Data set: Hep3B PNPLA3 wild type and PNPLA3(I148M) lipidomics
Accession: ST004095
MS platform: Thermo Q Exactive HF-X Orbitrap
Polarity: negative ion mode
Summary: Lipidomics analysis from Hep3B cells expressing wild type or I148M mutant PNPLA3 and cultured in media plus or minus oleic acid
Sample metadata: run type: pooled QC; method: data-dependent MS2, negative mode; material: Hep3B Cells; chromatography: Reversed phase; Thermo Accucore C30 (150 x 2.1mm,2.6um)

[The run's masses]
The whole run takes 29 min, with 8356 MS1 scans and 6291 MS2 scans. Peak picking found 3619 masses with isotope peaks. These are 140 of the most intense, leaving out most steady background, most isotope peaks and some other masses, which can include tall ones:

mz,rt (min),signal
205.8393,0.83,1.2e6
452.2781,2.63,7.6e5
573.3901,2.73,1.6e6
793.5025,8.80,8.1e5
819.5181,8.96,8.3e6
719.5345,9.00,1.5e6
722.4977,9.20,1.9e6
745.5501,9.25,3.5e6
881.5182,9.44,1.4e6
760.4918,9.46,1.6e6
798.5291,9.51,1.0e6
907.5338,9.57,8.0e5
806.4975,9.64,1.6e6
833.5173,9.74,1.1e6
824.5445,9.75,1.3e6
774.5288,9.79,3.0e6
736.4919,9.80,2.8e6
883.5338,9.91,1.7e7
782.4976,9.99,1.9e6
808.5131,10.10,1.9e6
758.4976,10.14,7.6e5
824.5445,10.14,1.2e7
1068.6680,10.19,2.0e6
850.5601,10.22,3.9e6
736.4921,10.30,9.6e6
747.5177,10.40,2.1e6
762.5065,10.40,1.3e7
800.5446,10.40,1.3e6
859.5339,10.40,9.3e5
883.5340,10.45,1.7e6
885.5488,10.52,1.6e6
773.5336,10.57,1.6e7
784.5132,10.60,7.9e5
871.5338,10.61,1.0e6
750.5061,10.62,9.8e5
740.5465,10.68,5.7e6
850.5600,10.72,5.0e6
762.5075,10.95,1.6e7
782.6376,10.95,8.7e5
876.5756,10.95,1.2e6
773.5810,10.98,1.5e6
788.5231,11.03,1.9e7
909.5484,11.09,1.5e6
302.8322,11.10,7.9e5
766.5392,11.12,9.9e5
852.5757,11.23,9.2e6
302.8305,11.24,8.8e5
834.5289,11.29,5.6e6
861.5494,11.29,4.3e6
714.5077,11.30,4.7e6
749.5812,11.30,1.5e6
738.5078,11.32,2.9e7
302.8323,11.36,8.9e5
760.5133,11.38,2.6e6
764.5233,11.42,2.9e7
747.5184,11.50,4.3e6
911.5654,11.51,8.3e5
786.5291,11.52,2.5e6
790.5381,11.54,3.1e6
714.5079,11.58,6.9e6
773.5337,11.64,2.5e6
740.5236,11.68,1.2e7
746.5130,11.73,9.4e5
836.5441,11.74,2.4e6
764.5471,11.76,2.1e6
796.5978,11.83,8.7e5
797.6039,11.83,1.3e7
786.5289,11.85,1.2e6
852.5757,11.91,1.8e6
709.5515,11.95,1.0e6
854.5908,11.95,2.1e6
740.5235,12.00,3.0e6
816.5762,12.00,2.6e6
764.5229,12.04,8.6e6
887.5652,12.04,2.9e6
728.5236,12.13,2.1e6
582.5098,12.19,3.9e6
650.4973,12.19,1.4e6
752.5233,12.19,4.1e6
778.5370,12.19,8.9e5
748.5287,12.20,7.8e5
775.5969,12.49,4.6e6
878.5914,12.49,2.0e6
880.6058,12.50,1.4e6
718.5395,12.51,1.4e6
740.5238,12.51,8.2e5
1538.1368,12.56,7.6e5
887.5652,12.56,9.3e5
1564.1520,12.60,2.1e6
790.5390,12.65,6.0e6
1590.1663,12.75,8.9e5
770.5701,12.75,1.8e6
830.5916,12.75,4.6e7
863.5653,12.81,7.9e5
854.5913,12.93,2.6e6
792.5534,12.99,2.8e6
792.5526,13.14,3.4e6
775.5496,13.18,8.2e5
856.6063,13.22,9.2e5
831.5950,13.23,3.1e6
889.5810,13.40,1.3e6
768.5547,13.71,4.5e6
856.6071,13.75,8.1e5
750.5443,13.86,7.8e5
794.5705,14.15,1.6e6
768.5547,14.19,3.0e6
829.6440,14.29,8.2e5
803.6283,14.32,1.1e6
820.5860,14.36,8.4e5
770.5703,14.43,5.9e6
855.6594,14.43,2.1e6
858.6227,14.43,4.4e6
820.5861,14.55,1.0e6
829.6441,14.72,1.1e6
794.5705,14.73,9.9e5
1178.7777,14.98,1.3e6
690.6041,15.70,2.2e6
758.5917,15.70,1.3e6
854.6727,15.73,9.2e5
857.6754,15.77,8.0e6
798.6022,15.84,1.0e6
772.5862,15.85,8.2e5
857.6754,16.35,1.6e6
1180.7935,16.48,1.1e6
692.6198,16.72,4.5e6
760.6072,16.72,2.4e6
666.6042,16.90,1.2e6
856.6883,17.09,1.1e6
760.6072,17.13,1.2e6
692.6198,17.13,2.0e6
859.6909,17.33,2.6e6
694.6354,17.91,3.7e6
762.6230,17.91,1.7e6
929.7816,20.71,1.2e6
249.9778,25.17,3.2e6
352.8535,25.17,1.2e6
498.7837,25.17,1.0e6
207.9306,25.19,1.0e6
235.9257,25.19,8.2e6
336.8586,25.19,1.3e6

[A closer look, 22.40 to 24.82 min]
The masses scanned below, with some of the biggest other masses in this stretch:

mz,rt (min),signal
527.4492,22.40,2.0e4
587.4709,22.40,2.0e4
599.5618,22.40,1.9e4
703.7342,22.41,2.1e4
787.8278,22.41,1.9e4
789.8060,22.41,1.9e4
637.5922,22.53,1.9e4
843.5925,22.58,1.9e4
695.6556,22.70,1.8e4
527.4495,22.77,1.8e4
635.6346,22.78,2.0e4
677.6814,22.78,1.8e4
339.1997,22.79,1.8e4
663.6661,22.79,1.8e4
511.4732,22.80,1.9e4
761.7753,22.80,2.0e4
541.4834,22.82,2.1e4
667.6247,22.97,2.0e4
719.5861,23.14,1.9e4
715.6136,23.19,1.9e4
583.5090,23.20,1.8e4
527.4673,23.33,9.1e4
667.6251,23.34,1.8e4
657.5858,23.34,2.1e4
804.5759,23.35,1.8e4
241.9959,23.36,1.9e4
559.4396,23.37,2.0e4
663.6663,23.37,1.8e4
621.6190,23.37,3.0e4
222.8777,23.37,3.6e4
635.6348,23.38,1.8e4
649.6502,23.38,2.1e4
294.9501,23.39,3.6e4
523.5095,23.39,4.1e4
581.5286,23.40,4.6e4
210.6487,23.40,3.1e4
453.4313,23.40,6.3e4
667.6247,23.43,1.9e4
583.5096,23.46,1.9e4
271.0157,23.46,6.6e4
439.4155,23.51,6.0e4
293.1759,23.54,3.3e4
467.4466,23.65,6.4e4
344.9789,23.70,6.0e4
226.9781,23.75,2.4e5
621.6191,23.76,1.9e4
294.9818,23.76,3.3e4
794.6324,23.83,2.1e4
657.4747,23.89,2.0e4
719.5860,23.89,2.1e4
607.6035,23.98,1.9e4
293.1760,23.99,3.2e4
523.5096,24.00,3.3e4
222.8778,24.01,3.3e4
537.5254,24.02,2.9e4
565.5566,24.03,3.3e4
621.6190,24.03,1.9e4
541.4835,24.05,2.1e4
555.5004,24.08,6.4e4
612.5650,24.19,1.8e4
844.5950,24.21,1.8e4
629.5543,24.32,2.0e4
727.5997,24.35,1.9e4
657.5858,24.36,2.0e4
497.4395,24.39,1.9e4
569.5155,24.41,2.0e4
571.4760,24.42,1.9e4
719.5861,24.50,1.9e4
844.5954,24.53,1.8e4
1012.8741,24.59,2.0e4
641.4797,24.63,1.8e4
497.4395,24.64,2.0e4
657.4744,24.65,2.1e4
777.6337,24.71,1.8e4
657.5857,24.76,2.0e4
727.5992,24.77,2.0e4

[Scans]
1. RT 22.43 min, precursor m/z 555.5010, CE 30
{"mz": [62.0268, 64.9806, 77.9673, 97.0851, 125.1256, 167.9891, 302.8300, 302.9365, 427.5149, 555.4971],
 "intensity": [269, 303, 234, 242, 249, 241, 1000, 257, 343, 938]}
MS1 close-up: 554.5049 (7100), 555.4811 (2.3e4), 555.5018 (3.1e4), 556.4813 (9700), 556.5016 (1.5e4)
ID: Reads as inorganic or metal-containing ion.

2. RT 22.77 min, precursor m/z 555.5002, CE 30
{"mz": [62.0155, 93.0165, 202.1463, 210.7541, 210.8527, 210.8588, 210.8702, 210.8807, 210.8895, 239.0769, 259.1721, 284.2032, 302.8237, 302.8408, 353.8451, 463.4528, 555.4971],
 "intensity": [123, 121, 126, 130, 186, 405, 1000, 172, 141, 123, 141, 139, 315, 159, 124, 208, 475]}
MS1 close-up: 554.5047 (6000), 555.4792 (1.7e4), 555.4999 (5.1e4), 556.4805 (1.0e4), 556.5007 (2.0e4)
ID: Reads as inorganic or metal-containing ion.

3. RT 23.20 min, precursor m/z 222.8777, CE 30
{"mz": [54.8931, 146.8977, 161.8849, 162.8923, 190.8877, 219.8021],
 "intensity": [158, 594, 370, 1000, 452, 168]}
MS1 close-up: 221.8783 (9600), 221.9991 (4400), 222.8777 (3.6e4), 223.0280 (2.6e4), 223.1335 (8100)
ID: Reads as inorganic or metal-containing ion.

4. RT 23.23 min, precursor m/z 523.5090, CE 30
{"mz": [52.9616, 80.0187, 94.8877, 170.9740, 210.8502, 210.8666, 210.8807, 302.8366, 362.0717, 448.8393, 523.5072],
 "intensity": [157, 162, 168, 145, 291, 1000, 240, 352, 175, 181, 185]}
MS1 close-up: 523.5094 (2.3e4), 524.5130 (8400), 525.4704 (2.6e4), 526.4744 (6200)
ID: Reads as inorganic or metal-containing ion.

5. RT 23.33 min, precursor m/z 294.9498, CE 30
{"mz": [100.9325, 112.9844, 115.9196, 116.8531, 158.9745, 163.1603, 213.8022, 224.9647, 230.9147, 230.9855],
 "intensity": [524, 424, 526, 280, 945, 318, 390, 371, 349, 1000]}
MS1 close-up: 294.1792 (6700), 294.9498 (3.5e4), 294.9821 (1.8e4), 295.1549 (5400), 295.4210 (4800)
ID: Reads as inorganic or metal-containing ion.

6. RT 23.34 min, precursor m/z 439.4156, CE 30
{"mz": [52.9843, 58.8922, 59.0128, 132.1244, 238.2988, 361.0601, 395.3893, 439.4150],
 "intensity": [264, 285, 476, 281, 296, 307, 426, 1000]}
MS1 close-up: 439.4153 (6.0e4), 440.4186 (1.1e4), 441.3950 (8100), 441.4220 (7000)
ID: Best ion formula, uncertain: C28H55O3-.

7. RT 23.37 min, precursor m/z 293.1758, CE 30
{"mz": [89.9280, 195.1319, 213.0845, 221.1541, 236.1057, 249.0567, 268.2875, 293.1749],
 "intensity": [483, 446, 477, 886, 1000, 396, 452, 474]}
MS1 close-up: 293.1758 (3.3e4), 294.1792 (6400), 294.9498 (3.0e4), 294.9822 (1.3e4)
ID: Best ion formula, uncertain: C17H25O4-.

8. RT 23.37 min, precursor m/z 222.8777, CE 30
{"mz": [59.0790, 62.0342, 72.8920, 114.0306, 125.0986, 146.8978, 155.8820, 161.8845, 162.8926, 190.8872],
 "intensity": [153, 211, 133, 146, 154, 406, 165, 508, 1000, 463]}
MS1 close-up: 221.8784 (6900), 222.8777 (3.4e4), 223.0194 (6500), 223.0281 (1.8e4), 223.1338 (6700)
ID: Reads as inorganic or metal-containing ion.

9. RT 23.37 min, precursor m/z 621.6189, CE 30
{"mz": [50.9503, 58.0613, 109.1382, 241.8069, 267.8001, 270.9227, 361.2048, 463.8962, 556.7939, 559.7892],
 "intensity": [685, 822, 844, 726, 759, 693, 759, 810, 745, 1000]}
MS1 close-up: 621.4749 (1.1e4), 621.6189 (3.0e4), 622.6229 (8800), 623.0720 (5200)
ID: Reads as inorganic or metal-containing ion.

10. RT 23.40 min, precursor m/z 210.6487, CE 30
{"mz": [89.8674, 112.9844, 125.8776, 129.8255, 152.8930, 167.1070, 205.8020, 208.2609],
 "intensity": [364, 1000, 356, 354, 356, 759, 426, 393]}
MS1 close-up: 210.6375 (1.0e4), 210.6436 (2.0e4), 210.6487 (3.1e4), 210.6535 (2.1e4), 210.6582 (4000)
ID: Reads as inorganic or metal-containing ion. The spectrum may be mixed.

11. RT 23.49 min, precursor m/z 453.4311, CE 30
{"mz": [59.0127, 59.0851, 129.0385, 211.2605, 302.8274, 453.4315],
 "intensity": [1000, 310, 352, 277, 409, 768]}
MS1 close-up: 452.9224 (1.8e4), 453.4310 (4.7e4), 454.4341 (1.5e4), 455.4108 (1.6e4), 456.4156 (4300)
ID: Best ion formula, uncertain: C29H57O3-.

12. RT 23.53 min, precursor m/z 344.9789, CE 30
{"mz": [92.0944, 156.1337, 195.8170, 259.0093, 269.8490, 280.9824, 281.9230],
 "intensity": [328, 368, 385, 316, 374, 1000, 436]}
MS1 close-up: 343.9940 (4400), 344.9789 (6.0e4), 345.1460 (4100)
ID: Reads as inorganic or metal-containing ion.

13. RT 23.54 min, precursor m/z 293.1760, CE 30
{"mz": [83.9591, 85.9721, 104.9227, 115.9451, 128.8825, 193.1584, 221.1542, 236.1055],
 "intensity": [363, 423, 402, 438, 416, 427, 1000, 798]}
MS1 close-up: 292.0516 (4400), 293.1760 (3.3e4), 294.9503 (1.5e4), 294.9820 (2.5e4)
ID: C17H25O4-; most likely C17H26O4 as [M-H]-. No structure assigned.

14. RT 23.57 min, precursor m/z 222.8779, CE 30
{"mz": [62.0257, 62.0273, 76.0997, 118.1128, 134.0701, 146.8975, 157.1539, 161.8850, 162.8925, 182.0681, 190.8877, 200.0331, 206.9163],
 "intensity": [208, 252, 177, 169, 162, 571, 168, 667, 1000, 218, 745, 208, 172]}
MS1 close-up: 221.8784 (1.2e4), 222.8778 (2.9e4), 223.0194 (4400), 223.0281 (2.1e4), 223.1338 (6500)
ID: Reads as inorganic or metal-containing ion. The spectrum may be mixed.

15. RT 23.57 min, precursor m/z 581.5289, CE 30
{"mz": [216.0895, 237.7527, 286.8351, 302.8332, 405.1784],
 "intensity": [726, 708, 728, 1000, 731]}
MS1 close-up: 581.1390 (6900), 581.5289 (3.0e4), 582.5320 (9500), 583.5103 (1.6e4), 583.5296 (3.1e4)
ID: Reads as inorganic or metal-containing ion.

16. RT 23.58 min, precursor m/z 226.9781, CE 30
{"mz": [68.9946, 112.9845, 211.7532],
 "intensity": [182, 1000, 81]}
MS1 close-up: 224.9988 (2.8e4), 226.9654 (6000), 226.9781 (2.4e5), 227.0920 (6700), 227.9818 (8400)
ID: Best ion formula, uncertain: C4HF6O4-.
Assigned peaks: 112.9845 C2F3O2-

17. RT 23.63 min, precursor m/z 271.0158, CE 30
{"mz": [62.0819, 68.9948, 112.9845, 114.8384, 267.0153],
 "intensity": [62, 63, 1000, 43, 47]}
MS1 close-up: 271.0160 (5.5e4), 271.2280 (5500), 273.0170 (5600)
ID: Reads as inorganic or metal-containing ion.

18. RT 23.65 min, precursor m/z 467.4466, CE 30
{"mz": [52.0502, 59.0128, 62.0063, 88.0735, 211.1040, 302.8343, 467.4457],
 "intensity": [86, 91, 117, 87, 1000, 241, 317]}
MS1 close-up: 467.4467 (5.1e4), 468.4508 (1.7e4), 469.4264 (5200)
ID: Best ion formula, uncertain: C30H59O3-. This scan alone may not settle the call. Some main peaks are unassigned, so the spectrum may be mixed.

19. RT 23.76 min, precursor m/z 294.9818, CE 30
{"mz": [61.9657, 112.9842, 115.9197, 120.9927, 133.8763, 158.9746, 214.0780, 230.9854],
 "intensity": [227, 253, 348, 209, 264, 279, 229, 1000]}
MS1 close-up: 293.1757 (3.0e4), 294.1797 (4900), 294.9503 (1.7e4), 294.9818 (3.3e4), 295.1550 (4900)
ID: Reads as inorganic or metal-containing ion.

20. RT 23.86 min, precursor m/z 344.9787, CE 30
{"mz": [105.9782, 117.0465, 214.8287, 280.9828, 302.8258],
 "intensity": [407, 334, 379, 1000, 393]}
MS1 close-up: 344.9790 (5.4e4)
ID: Reads as inorganic or metal-containing ion.

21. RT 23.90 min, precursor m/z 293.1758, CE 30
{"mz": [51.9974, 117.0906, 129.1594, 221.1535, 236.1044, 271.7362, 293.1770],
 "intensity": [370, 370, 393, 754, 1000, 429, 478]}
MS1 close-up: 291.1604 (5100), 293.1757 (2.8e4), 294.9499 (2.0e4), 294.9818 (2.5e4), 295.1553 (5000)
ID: C17H25O4-; most likely C17H26O4 as [M-H]-. No structure assigned.
Assigned peaks: 293.1770 precursor; 236.1044 C13H16O4-•; 221.1535 C14H21O2- loss of C3H4O2

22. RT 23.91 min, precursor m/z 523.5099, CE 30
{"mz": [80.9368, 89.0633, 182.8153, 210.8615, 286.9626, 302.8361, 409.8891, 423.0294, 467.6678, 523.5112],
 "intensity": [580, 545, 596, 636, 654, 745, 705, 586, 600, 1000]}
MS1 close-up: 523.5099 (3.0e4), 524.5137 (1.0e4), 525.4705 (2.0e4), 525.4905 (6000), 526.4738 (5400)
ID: Reads as inorganic or metal-containing ion.

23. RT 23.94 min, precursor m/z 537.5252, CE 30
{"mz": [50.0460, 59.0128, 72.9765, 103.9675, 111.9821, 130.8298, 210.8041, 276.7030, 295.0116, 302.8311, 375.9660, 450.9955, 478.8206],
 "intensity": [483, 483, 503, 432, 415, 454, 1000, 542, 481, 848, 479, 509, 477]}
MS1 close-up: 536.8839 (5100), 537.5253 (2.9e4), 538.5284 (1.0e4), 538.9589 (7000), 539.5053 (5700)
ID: Reads as inorganic or metal-containing ion.

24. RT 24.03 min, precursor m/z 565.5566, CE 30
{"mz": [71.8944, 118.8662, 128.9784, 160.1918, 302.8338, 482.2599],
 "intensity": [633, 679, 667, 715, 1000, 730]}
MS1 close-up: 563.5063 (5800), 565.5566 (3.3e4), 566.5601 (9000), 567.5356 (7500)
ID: Reads as inorganic or metal-containing ion.

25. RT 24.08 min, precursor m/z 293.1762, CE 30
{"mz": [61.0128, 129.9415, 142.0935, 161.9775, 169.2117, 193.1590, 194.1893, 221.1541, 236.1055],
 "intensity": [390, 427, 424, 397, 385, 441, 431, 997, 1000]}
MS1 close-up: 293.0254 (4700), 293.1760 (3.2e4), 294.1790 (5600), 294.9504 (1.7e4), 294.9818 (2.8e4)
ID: Ion formula C17H25O4-; adduct and structure open. Some main peaks are unassigned, so the spectrum may be mixed.

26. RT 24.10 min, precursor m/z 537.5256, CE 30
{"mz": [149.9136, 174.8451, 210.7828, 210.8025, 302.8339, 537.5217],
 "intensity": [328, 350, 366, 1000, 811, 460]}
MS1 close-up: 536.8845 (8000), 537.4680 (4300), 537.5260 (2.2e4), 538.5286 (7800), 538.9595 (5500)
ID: Reads as inorganic or metal-containing ion.

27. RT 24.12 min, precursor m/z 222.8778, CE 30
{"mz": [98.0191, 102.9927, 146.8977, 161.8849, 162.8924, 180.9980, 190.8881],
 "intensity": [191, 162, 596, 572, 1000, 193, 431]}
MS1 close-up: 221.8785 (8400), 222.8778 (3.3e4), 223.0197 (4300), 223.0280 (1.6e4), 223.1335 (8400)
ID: Reads as inorganic or metal-containing ion.

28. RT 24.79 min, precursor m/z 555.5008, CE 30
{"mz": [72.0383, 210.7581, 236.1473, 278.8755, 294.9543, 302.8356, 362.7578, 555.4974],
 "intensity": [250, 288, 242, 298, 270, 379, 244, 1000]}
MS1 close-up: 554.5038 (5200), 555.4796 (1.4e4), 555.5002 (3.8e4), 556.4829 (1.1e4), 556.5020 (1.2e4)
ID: Reads as inorganic or metal-containing ion.

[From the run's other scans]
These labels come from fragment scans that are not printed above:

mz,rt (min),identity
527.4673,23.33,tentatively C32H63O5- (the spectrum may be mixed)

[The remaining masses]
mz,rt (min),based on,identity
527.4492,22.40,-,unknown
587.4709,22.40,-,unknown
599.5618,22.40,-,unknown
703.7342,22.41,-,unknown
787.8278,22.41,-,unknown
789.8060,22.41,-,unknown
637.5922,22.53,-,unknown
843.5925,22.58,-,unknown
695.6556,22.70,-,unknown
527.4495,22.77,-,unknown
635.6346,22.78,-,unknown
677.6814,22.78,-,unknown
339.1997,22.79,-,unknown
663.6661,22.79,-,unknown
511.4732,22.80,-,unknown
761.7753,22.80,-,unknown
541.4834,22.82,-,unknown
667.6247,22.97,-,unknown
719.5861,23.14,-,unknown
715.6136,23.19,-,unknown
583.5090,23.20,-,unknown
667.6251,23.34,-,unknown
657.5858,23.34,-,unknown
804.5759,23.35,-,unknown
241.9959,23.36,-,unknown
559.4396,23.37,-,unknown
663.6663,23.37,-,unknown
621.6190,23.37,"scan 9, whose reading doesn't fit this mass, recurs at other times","unknown (perhaps background, or a peak's tail)"
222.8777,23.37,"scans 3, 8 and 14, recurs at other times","probably an inorganic or metal-containing ion (perhaps background, or a peak's tail)"
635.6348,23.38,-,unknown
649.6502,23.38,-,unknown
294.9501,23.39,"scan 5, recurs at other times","probably an inorganic or metal-containing ion (perhaps background, or a peak's tail)"
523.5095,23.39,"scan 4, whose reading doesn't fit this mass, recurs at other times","unknown (perhaps background, or a peak's tail)"
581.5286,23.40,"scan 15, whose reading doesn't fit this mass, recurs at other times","unknown (perhaps background, or a peak's tail)"
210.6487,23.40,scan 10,probably an inorganic or metal-containing ion
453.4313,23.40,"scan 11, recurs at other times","tentatively C29H57O3- (perhaps background, or a peak's tail)"
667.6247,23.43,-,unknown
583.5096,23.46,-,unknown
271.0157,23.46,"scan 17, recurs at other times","probably an inorganic or metal-containing ion (perhaps background, or a peak's tail)"
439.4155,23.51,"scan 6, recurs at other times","tentatively C28H55O3- (perhaps background, or a peak's tail)"
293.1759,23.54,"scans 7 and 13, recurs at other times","probably C17H26O4 [M-H]- (perhaps background, or a peak's tail)"
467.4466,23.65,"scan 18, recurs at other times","tentatively C30H59O3- (the spectrum may be mixed) (perhaps background, or a peak's tail)"
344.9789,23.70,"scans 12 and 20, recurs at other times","probably an inorganic or metal-containing ion (perhaps background, or a peak's tail)"
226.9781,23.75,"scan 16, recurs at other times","tentatively C4HF6O4- (perhaps background, or a peak's tail)"
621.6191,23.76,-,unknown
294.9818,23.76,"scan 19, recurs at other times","probably an inorganic or metal-containing ion (perhaps background, or a peak's tail)"
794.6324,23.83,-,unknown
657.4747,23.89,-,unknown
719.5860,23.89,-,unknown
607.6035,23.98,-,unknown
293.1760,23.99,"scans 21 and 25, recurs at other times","probably C17H26O4 [M-H]- (perhaps background, or a peak's tail)"
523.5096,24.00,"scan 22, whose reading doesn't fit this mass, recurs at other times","unknown (perhaps background, or a peak's tail)"
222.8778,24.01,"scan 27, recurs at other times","probably an inorganic or metal-containing ion (perhaps background, or a peak's tail)"
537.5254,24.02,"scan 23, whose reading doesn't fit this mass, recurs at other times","unknown (perhaps background, or a peak's tail)"
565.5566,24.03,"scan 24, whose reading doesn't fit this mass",unknown
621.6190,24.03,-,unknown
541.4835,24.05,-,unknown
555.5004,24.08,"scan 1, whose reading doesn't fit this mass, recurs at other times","unknown (perhaps background, or a peak's tail)"
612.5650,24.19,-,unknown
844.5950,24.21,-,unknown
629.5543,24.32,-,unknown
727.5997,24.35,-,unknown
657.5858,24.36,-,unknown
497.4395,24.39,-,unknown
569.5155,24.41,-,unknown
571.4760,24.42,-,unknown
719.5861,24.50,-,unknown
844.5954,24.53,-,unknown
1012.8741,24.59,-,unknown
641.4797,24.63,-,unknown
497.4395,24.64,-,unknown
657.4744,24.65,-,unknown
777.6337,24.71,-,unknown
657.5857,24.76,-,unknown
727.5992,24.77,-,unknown